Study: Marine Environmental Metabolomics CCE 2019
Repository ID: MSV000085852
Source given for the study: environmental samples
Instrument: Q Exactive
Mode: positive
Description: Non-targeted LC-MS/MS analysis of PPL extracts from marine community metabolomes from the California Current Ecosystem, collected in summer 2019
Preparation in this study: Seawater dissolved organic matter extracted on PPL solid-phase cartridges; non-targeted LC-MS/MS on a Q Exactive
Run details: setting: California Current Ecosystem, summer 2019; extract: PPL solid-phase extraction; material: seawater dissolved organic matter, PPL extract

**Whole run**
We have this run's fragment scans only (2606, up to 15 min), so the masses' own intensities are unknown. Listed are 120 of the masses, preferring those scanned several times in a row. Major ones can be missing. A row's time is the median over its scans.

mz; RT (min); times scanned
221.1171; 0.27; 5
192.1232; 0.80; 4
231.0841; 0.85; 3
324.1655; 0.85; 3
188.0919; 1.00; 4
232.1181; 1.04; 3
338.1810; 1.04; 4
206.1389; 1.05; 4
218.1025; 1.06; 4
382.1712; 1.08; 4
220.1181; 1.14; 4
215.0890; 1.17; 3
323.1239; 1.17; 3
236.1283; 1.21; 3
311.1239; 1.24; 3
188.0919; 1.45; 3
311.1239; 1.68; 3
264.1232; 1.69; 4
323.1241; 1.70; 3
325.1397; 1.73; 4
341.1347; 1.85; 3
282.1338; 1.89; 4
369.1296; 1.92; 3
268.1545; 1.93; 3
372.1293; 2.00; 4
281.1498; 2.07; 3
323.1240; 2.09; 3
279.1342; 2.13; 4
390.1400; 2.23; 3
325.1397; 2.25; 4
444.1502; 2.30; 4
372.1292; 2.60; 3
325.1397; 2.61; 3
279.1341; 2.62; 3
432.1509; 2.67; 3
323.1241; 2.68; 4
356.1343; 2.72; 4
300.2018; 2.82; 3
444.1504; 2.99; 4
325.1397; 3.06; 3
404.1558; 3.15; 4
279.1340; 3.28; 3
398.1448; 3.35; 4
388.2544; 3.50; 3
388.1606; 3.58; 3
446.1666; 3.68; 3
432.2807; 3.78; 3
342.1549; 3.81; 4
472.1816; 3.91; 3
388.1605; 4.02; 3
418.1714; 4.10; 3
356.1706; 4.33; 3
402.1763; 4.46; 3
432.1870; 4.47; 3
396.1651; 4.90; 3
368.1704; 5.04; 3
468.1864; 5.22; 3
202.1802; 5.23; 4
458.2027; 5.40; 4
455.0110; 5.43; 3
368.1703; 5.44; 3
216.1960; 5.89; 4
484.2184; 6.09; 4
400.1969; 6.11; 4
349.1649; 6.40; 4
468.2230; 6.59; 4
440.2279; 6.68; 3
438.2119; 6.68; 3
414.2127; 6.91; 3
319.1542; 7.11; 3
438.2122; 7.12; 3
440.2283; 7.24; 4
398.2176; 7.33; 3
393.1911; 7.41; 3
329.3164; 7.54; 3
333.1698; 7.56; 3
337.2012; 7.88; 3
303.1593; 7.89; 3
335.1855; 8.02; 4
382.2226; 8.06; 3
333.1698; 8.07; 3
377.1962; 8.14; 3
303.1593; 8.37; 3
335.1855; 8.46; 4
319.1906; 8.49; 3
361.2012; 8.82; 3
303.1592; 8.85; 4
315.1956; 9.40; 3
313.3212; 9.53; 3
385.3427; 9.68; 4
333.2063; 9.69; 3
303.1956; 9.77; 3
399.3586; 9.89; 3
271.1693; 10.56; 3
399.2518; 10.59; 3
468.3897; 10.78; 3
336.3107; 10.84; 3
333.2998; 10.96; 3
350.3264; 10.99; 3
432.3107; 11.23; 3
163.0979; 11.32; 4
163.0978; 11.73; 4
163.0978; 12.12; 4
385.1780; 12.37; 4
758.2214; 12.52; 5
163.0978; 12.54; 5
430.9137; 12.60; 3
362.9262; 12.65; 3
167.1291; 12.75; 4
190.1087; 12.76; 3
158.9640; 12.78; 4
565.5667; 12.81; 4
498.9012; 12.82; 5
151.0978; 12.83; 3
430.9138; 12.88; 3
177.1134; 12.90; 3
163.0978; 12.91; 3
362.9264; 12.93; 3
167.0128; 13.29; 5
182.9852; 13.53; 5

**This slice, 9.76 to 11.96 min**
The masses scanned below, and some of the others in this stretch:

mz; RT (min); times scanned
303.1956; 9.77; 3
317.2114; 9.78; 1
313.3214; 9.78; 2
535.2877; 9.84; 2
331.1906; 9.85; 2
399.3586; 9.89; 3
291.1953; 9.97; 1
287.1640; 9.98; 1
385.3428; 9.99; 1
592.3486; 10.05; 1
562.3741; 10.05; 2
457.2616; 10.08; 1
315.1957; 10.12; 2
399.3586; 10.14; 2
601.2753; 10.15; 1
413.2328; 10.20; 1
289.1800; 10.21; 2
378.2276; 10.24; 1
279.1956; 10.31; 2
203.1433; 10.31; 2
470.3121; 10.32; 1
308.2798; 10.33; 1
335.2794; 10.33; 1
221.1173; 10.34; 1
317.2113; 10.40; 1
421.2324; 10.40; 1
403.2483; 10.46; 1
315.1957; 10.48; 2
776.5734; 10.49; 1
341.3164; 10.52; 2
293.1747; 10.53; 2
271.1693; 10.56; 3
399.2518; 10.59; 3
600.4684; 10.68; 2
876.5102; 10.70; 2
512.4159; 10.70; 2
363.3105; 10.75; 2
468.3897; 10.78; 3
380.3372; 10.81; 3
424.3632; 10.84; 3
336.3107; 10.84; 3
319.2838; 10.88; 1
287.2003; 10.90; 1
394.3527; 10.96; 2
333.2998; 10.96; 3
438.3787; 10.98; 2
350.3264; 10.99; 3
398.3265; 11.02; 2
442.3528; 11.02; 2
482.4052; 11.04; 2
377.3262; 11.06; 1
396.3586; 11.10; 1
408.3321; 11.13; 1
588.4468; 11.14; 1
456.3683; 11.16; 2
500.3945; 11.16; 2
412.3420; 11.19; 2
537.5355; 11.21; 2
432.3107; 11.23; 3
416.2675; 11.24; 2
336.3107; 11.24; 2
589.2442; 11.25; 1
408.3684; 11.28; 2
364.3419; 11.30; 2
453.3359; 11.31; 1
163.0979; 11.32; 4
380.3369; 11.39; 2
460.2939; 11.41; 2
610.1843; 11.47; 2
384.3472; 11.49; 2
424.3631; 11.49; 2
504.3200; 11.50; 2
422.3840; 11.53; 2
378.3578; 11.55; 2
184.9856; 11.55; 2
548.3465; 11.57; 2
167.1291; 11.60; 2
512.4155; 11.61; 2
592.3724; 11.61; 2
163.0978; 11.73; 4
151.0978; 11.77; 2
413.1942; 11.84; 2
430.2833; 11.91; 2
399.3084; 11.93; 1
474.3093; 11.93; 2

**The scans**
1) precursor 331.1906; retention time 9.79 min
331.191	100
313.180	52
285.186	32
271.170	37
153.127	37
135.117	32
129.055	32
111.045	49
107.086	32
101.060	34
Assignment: Composition C20H27O4+; not identified further.
Annotated peaks:
  101.060 = C5H9O2+
  107.086 = C8H11+
  111.045 = C6H7O2+
  129.055 = C6H9O3+
  135.117 = C10H15+
  153.127 = C10H17O+
  271.170 = C18H23O2+ loss of C2H4O2
  285.186 = C19H25O2+ loss of CH2O2
  313.180 = C20H25O3+ loss of H2O
  331.191 = precursor

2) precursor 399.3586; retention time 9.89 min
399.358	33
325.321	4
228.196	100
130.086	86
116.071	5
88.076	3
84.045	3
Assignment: Likely formula C23H46N2O3 ([M+H]+, ion C23H47N2O3+). Class: Carboxylic acids and derivatives.
Annotated peaks:
  116.071 = C5H10NO2+
  130.086 = C6H12NO2+
  228.196 = C13H26NO2+
  399.358 = precursor

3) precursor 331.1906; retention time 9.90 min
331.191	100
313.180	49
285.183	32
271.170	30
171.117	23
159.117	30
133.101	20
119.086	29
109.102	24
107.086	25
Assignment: Composition C20H27O4+; not identified further.
Annotated peaks:
  107.086 = C8H11+
  109.102 = C8H13+
  119.086 = C9H11+
  159.117 = C12H15+
  171.117 = C13H15+
  271.170 = C18H23O2+ loss of C2H4O2
  313.180 = C20H25O3+ loss of H2O
  331.191 = precursor

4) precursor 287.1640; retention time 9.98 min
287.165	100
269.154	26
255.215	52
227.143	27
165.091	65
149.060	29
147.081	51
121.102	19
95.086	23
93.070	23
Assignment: Composition C18H23O3+; not identified further.
Annotated peaks:
  93.070 = C7H9+
  95.086 = C7H11+
  121.102 = C9H13+
  147.081 = C10H11O+
  149.060 = C9H9O2+
  165.091 = C10H13O2+
  227.143 = C16H19O+ loss of C2H4O2
  269.154 = C18H21O2+ loss of H2O
  287.165 = precursor

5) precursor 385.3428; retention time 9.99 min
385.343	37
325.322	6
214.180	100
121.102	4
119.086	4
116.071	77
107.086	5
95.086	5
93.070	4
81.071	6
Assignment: Likely formula C22H44N2O3 ([M+H]+, ion C22H45N2O3+). Class: Organonitrogen compounds.
Annotated peaks:
  81.071 = C6H9+
  95.086 = C7H11+
  107.086 = C8H11+
  116.071 = C5H10NO2+
  119.086 = C9H11+
  121.102 = C9H13+
  214.180 = C12H24NO2+
  325.322 = C20H41N2O+ loss of C2H4O2
  385.343 = precursor

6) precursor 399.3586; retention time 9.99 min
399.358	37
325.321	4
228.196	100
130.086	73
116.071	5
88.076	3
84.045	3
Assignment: Likely formula C23H46N2O3 ([M+H]+, ion C23H47N2O3+). Class: Carboxylic acids and derivatives.
Annotated peaks:
  116.071 = C5H10NO2+
  130.086 = C6H12NO2+
  228.196 = C13H26NO2+
  399.358 = precursor

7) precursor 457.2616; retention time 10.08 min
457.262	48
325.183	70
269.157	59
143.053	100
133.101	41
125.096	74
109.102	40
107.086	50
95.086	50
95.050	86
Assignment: Tentative composition C24H41O6S+.
Annotated peaks:
  95.050 = C6H7O+
  95.086 = C7H11+
  107.086 = C8H11+
  109.102 = C8H13+
  125.096 = C8H13O+
  143.053 = C7H11OS+
  269.157 = C15H25O2S+
  325.183 = C18H29O3S+
  457.262 = precursor

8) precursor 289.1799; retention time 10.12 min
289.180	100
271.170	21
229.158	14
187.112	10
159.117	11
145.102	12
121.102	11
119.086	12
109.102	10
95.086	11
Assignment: Composition C18H25O3+; not identified further.
Annotated peaks:
  95.086 = C7H11+
  109.102 = C8H13+
  119.086 = C9H11+
  121.102 = C9H13+
  159.117 = C12H15+
  187.112 = C13H15O+
  229.158 = C16H21O+ loss of C2H4O2
  271.170 = C18H23O2+ loss of H2O
  289.180 = precursor

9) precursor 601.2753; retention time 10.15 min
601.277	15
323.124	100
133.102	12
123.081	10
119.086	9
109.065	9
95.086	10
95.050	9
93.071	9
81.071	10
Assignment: Small ions: 123.081 C8H11O+, 119.086 C9H11+, 109.065 C7H9O+, 95.086 C7H11+, 95.050 C6H7O+, 93.071 C7H9+, 81.071 C6H9+. Ranked ion formulas (unconfirmed): C31H41N2O10+, score 0.32.

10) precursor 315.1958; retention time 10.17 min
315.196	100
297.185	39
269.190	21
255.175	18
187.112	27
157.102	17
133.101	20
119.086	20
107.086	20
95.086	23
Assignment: Composition C20H27O3+; not identified further. Class: Prenol lipids.
Annotated peaks:
  95.086 = C7H11+
  107.086 = C8H11+
  119.086 = C9H11+
  187.112 = C13H15O+
  255.175 = C18H23O+ loss of C2H4O2
  269.190 = C19H25O+ loss of CH2O2
  297.185 = C20H25O2+ loss of H2O
  315.196 = precursor

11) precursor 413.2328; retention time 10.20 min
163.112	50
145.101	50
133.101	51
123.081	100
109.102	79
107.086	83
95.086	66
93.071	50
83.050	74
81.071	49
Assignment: Tentative composition C25H33O5+. This ion alone may not settle the call.
Annotated peaks:
  81.071 = C6H9+
  83.050 = C5H7O+
  93.071 = C7H9+
  95.086 = C7H11+
  107.086 = C8H11+
  109.102 = C8H13+
  123.081 = C8H11O+
  163.112 = C11H15O+

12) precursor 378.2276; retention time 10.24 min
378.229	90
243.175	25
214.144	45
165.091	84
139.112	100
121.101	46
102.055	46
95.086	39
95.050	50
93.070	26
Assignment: Composition C21H32NO5+; not identified further.
Annotated peaks:
  93.070 = C7H9+
  95.050 = C6H7O+
  95.086 = C7H11+
  102.055 = C4H8NO2+
  121.101 = C9H13+
  139.112 = C9H15O+
  165.091 = C10H13O2+
  214.144 = C11H20NO3+
  243.175 = C17H23O+
  378.229 = precursor

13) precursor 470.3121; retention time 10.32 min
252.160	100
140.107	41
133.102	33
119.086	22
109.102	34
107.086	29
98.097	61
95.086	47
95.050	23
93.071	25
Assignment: Tentative composition C25H44NO7+.
Annotated peaks:
  93.071 = C7H9+
  95.050 = C6H7O+
  95.086 = C7H11+
  98.097 = C6H12N+
  107.086 = C8H11+
  109.102 = C8H13+
  119.086 = C9H11+
  140.107 = C8H14NO+
  252.160 = C14H22NO3+

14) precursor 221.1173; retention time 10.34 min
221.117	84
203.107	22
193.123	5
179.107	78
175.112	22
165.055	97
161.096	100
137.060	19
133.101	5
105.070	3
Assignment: Composition C13H17O3+; not identified further.
Annotated peaks:
  137.060 = C8H9O2+ loss of C5H8O
  161.096 = C11H13O+ loss of C2H4O2
  165.055 = C9H9O3+ loss of C4H8
  175.112 = C12H15O+ loss of CH2O2
  179.107 = C11H15O2+ loss of C2H2O
  193.123 = C12H17O2+ loss of CO
  203.107 = C13H15O2+ loss of H2O
  221.117 = precursor

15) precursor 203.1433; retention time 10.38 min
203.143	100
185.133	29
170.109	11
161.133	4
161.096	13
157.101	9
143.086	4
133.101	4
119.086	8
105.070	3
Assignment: Composition C14H19O+; not identified further.
Annotated peaks:
  105.070 = C8H9+ loss of C6H10O
  119.086 = C9H11+ loss of C5H8O
  143.086 = C11H11+ loss of C3H8O
  161.096 = C11H13O+ loss of C3H6
  161.133 = C12H17+ loss of C2H2O
  170.109 = C13H14+•
  185.133 = C14H17+ loss of H2O
  203.143 = precursor

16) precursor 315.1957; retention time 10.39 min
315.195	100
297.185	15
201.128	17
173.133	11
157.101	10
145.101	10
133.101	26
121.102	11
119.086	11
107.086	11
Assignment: Composition C20H27O3+; not identified further.
Annotated peaks:
  107.086 = C8H11+
  119.086 = C9H11+
  121.102 = C9H13+
  173.133 = C13H17+
  201.128 = C14H17O+
  297.185 = C20H25O2+ loss of H2O
  315.195 = precursor

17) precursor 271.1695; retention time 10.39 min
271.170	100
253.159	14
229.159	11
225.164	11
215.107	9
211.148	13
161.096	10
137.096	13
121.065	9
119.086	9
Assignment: Composition C18H23O2+; not identified further.
Annotated peaks:
  119.086 = C9H11+
  121.065 = C8H9O+
  137.096 = C9H13O+
  161.096 = C11H13O+
  211.148 = C16H19+ loss of C2H4O2
  215.107 = C14H15O2+ loss of C4H8
  225.164 = C17H21+ loss of CH2O2
  229.159 = C16H21O+ loss of C2H2O
  253.159 = C18H21O+ loss of H2O
  271.170 = precursor

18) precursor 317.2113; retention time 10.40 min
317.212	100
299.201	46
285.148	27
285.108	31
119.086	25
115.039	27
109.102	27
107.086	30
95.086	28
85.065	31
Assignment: Composition C20H29O3+; not identified further.
Annotated peaks:
  85.065 = C5H9O+
  95.086 = C7H11+
  107.086 = C8H11+
  109.102 = C8H13+
  115.039 = C5H7O3+
  119.086 = C9H11+
  299.201 = C20H27O2+ loss of H2O
  317.212 = precursor

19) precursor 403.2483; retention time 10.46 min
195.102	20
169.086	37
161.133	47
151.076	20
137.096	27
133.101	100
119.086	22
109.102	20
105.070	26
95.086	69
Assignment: Composition C24H35O5+; not identified further.
Annotated peaks:
  95.086 = C7H11+
  105.070 = C8H9+
  109.102 = C8H13+
  119.086 = C9H11+
  137.096 = C9H13O+
  151.076 = C9H11O2+
  161.133 = C12H17+
  169.086 = C9H13O3+
  195.102 = C11H15O3+

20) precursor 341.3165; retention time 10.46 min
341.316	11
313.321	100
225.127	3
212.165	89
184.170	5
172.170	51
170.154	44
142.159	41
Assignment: Likely formula C20H40N2O2 ([M+H]+, ion C20H41N2O2+).
Annotated peaks:
  142.159 = C9H20N+
  170.154 = C10H20NO+
  172.170 = C10H22NO+
  184.170 = C11H22NO+
  212.165 = C12H22NO2+
  313.321 = C19H41N2O+ loss of CO
  341.316 = precursor

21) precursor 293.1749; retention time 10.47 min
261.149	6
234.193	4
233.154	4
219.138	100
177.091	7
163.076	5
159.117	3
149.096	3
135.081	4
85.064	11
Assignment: Composition C17H25O4+; not identified further.
Annotated peaks:
  85.064 = C5H9O+
  135.081 = C9H11O+
  163.076 = C10H11O2+
  177.091 = C11H13O2+
  219.138 = C14H19O2+ loss of C3H6O2
  233.154 = C15H21O2+ loss of C2H4O2
  261.149 = C16H21O3+ loss of CH4O

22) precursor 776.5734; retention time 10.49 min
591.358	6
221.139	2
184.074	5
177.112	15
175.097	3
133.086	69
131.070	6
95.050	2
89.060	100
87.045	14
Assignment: Tentative composition C38H82NO14+. Class: Organooxygen compounds.
Candidates for C38H78O14 [M+NH4]+, with the chance of each:
  CCCCCCCCCCCCOCCOCCOCCOCCOCCOCCOCCOCCOCCOCCOCCOCCOCCO: 0.42
  none of these: 0.58
Annotated peaks:
  87.045 = C4H7O2+
  89.060 = C4H9O2+
  131.070 = C6H11O3+
  177.112 = C8H17O4+

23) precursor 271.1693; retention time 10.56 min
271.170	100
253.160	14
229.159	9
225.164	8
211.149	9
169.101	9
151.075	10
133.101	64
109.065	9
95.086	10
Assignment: Composition C18H23O2+; not identified further.
Annotated peaks:
  95.086 = C7H11+
  109.065 = C7H9O+
  151.075 = C9H11O2+
  169.101 = C13H13+
  211.149 = C16H19+ loss of C2H4O2
  225.164 = C17H21+ loss of CH2O2
  229.159 = C16H21O+ loss of C2H2O
  253.160 = C18H21O+ loss of H2O
  271.170 = precursor

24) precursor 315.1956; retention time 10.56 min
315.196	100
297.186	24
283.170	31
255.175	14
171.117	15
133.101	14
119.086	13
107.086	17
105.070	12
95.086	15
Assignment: Composition C20H27O3+; not identified further.
Annotated peaks:
  95.086 = C7H11+
  105.070 = C8H9+
  107.086 = C8H11+
  119.086 = C9H11+
  171.117 = C13H15+
  255.175 = C18H23O+ loss of C2H4O2
  283.170 = C19H23O2+ loss of CH4O
  297.186 = C20H25O2+ loss of H2O
  315.196 = precursor

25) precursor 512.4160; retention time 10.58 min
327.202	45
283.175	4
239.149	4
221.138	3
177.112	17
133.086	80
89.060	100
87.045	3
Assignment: Likely formula C26H54O8 ([M+NH4]+, ion C26H58NO8+). Class: Organooxygen compounds.
Annotated peaks:
  89.060 = C4H9O2+
  177.112 = C8H17O4+
  327.202 = C14H31O8+

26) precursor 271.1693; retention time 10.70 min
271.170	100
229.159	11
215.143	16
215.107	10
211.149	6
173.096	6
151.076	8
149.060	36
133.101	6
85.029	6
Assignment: Composition C18H23O2+; not identified further.
Annotated peaks:
  85.029 = C4H5O2+
  149.060 = C9H9O2+
  151.076 = C9H11O2+
  211.149 = C16H19+ loss of C2H4O2
  215.107 = C14H15O2+ loss of C4H8
  215.143 = C15H19O+ loss of C3H4O
  229.159 = C16H21O+ loss of C2H2O
  271.170 = precursor

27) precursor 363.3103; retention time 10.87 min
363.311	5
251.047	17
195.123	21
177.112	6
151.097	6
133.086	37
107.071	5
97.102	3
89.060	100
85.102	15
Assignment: Composition C20H43O5+; not identified further. Class: Organooxygen compounds.
Annotated peaks:
  85.102 = C6H13+
  107.071 = C4H11O3+
  151.097 = C6H15O4+
  195.123 = C8H19O5+
  363.311 = precursor

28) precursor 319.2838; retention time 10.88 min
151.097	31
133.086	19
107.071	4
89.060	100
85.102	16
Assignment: Triethylene Glycol Monododecyl Ether, C18H38O4, [M+H]+, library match (level 2). SMILES CCCCCCCCCCCCOCCOCCOCCO Chain, branch and double-bond positions are not determined.
Annotated peaks:
  85.102 = C6H13+
  107.071 = C4H11O3+
  151.097 = C6H15O4+

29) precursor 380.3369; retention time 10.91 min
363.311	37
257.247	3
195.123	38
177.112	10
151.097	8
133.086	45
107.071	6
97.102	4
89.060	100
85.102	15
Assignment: Likely 3,6,9,12-Tetraoxatetracosan-1-ol, CCCCCCCCCCCCOCCOCCOCCOCCO or a close isomer (C20H42O5, [M+NH4]+). Class: Organooxygen compounds.
Annotated peaks:
  85.102 = C6H13+
  107.071 = C4H11O3+
  151.097 = C6H15O4+
  195.123 = C8H19O5+
  363.311 = C20H43O5+ loss of NH3

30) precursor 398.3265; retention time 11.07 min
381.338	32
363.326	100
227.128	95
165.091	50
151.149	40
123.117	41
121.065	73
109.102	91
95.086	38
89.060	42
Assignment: Tentative composition C23H44NO4+.
Annotated peaks:
  95.086 = C7H11+
  109.102 = C8H13+
  121.065 = C8H9O+
  123.117 = C9H15+
  151.149 = C11H19+
  165.091 = C10H13O2+
  227.128 = C12H19O4+

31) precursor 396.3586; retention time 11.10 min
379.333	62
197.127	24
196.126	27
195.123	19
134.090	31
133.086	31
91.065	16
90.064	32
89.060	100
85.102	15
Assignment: Tentative composition C23H46N3O2+.
Annotated peaks:
  85.102 = C6H13+
  196.126 = C15H16+•
  379.333 = C23H43N2O2+ loss of NH3

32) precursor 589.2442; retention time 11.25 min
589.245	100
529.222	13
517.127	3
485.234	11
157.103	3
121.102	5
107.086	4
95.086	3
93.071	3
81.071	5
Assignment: Small ions: 121.102 C9H13+, 107.086 C8H11+, 95.086 C7H11+, 93.071 C7H9+, 81.071 C6H9+. Ranked ion formulas (unconfirmed): C34H37O9+, score 0.46.

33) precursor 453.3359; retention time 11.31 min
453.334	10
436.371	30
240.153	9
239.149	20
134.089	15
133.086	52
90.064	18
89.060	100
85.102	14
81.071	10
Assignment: Tentative composition C30H45O3+.
Annotated peaks:
  81.071 = C6H9+
  85.102 = C6H13+
  453.334 = precursor

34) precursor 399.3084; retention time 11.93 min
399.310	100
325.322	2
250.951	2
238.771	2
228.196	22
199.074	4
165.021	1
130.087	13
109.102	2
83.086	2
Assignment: Composition C21H44NaO5+; not identified further. This ion alone may not settle the call.

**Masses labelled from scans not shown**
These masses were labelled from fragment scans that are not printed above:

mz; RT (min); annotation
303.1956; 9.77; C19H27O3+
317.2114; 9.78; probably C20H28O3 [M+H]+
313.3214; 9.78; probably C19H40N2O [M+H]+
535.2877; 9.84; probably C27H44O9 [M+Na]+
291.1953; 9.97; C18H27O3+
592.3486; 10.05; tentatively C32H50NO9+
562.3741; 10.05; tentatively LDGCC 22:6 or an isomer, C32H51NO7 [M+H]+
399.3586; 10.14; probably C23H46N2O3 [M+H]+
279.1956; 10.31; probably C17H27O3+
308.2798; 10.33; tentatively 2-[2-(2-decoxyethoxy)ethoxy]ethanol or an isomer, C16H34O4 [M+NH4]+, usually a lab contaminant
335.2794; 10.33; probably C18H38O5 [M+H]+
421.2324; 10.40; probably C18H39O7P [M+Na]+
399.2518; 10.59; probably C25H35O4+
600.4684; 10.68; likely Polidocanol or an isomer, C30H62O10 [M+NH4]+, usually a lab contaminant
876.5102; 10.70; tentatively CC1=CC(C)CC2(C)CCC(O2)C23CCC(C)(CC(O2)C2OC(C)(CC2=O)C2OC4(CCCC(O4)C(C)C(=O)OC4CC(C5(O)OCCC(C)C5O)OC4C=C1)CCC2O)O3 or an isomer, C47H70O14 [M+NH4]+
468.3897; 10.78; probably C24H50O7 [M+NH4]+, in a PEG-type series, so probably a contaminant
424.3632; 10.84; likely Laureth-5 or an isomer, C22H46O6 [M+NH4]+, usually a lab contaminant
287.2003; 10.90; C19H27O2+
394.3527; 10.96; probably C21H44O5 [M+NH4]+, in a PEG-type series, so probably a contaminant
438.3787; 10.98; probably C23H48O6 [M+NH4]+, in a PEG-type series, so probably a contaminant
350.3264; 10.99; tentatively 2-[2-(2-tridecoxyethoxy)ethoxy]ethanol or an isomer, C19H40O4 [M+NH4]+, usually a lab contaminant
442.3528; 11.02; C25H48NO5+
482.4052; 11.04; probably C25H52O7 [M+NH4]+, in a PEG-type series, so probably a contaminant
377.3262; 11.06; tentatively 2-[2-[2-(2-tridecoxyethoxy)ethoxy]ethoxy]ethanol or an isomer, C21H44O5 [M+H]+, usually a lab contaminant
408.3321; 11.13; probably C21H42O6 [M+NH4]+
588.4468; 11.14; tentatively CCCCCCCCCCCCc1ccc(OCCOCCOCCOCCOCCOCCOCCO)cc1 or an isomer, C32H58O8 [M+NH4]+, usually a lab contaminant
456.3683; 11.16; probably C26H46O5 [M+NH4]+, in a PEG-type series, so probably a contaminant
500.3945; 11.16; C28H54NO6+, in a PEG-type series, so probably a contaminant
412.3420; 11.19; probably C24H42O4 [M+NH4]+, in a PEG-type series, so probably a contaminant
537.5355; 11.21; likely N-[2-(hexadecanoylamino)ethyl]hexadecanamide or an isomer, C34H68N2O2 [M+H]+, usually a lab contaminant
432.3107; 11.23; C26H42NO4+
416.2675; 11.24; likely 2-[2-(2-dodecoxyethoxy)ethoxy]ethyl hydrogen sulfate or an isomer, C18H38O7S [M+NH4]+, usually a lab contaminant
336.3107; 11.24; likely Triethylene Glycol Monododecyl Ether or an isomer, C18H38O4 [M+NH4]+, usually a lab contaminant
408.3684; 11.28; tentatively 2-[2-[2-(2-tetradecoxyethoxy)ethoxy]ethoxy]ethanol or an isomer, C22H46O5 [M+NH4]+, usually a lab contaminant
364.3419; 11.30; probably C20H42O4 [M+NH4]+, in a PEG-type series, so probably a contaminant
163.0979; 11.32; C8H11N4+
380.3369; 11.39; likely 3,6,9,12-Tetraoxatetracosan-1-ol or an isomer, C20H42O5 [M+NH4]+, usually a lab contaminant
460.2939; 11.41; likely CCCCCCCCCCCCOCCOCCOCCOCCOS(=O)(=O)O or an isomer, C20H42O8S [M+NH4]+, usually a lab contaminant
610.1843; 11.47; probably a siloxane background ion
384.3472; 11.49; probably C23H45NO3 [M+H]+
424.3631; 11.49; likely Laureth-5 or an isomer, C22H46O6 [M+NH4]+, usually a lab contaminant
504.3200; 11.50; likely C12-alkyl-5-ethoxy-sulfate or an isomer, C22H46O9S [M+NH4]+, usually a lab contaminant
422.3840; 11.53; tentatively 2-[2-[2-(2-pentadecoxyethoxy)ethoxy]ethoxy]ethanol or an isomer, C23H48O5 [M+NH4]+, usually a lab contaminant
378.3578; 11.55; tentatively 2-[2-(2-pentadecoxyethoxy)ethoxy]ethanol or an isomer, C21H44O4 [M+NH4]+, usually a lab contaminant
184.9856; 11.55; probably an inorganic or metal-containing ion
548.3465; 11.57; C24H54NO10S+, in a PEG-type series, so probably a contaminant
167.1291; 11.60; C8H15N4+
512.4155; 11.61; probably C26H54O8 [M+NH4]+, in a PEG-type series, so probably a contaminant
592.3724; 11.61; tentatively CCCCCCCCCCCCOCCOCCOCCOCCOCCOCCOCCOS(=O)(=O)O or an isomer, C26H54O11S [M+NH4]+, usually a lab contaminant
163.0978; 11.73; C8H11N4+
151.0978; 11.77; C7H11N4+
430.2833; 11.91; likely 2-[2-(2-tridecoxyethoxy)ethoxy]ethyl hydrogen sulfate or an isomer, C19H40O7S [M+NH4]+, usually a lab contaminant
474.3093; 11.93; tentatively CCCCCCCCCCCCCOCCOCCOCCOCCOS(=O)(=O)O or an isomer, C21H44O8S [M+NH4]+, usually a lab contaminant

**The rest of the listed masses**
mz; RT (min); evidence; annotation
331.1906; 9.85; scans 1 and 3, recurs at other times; C20H27O4+ (perhaps background, or a peak's tail)
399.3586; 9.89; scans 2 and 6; probably C23H46N2O3 [M+H]+
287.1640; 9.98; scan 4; C18H23O3+
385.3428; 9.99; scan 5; probably C22H44N2O3 [M+H]+
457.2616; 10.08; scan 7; tentatively C24H41O6S+
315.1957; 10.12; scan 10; C20H27O3+
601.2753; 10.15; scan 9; no label
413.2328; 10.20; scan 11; tentatively C25H33O5+
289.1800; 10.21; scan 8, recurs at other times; C18H25O3+ (perhaps background, or a peak's tail)
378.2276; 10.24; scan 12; C21H32NO5+
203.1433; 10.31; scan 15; C14H19O+
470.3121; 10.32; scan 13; tentatively C25H44NO7+
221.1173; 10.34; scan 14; C13H17O3+
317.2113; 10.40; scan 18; C20H29O3+
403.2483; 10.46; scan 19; C24H35O5+
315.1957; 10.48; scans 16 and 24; C20H27O3+
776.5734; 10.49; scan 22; tentatively C38H82NO14+, in a PEG-type series, so probably a contaminant
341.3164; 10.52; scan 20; probably C20H40N2O2 [M+H]+
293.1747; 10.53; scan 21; C17H25O4+
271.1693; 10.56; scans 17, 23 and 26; C18H23O2+
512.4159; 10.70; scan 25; probably C26H54O8 [M+NH4]+, in a PEG-type series, so probably a contaminant
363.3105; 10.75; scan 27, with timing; probably [M+H]+ of the molecule that gives 380.3372 (likely 3,6,9,12-Tetraoxatetracosan-1-ol or an isomer), usually a lab contaminant
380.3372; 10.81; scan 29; likely 3,6,9,12-Tetraoxatetracosan-1-ol or an isomer, C20H42O5 [M+NH4]+, usually a lab contaminant
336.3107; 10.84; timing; probably [M+NH4]+ of the molecule that gives 319.2838 (putatively Triethylene Glycol Monododecyl Ether or an isomer), usually a lab contaminant
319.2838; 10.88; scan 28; putatively Triethylene Glycol Monododecyl Ether or an isomer, C18H38O4 [M+H]+, usually a lab contaminant
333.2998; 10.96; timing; probably [M+H]+ of the molecule that gives 350.3264 (tentatively 2-[2-(2-tridecoxyethoxy)ethoxy]ethanol or an isomer), usually a lab contaminant
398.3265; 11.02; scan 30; tentatively C23H44NO4+
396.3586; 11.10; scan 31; tentatively C23H46N3O2+
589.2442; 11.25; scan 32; no label
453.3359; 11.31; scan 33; tentatively C30H45O3+
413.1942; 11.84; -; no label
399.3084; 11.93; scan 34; probably C21H44NaO5+

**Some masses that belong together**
- At 10.81 min, 2 masses probably come from one molecule, likely 3,6,9,12-Tetraoxatetracosan-1-ol or an isomer (C20H42O5), usually a lab contaminant: 380.3372 [M+NH4]+ and 363.3105 [M+H]+.
- At 10.88 min, 2 masses probably come from one molecule, putatively Triethylene Glycol Monododecyl Ether or an isomer (C18H38O4), usually a lab contaminant: 319.2838 [M+H]+ and 336.3107 [M+NH4]+.
- At 10.99 min, 2 masses probably come from one molecule, tentatively 2-[2-(2-tridecoxyethoxy)ethoxy]ethanol or an isomer (C19H40O4), usually a lab contaminant: 350.3264 [M+NH4]+ and 333.2998 [M+H]+.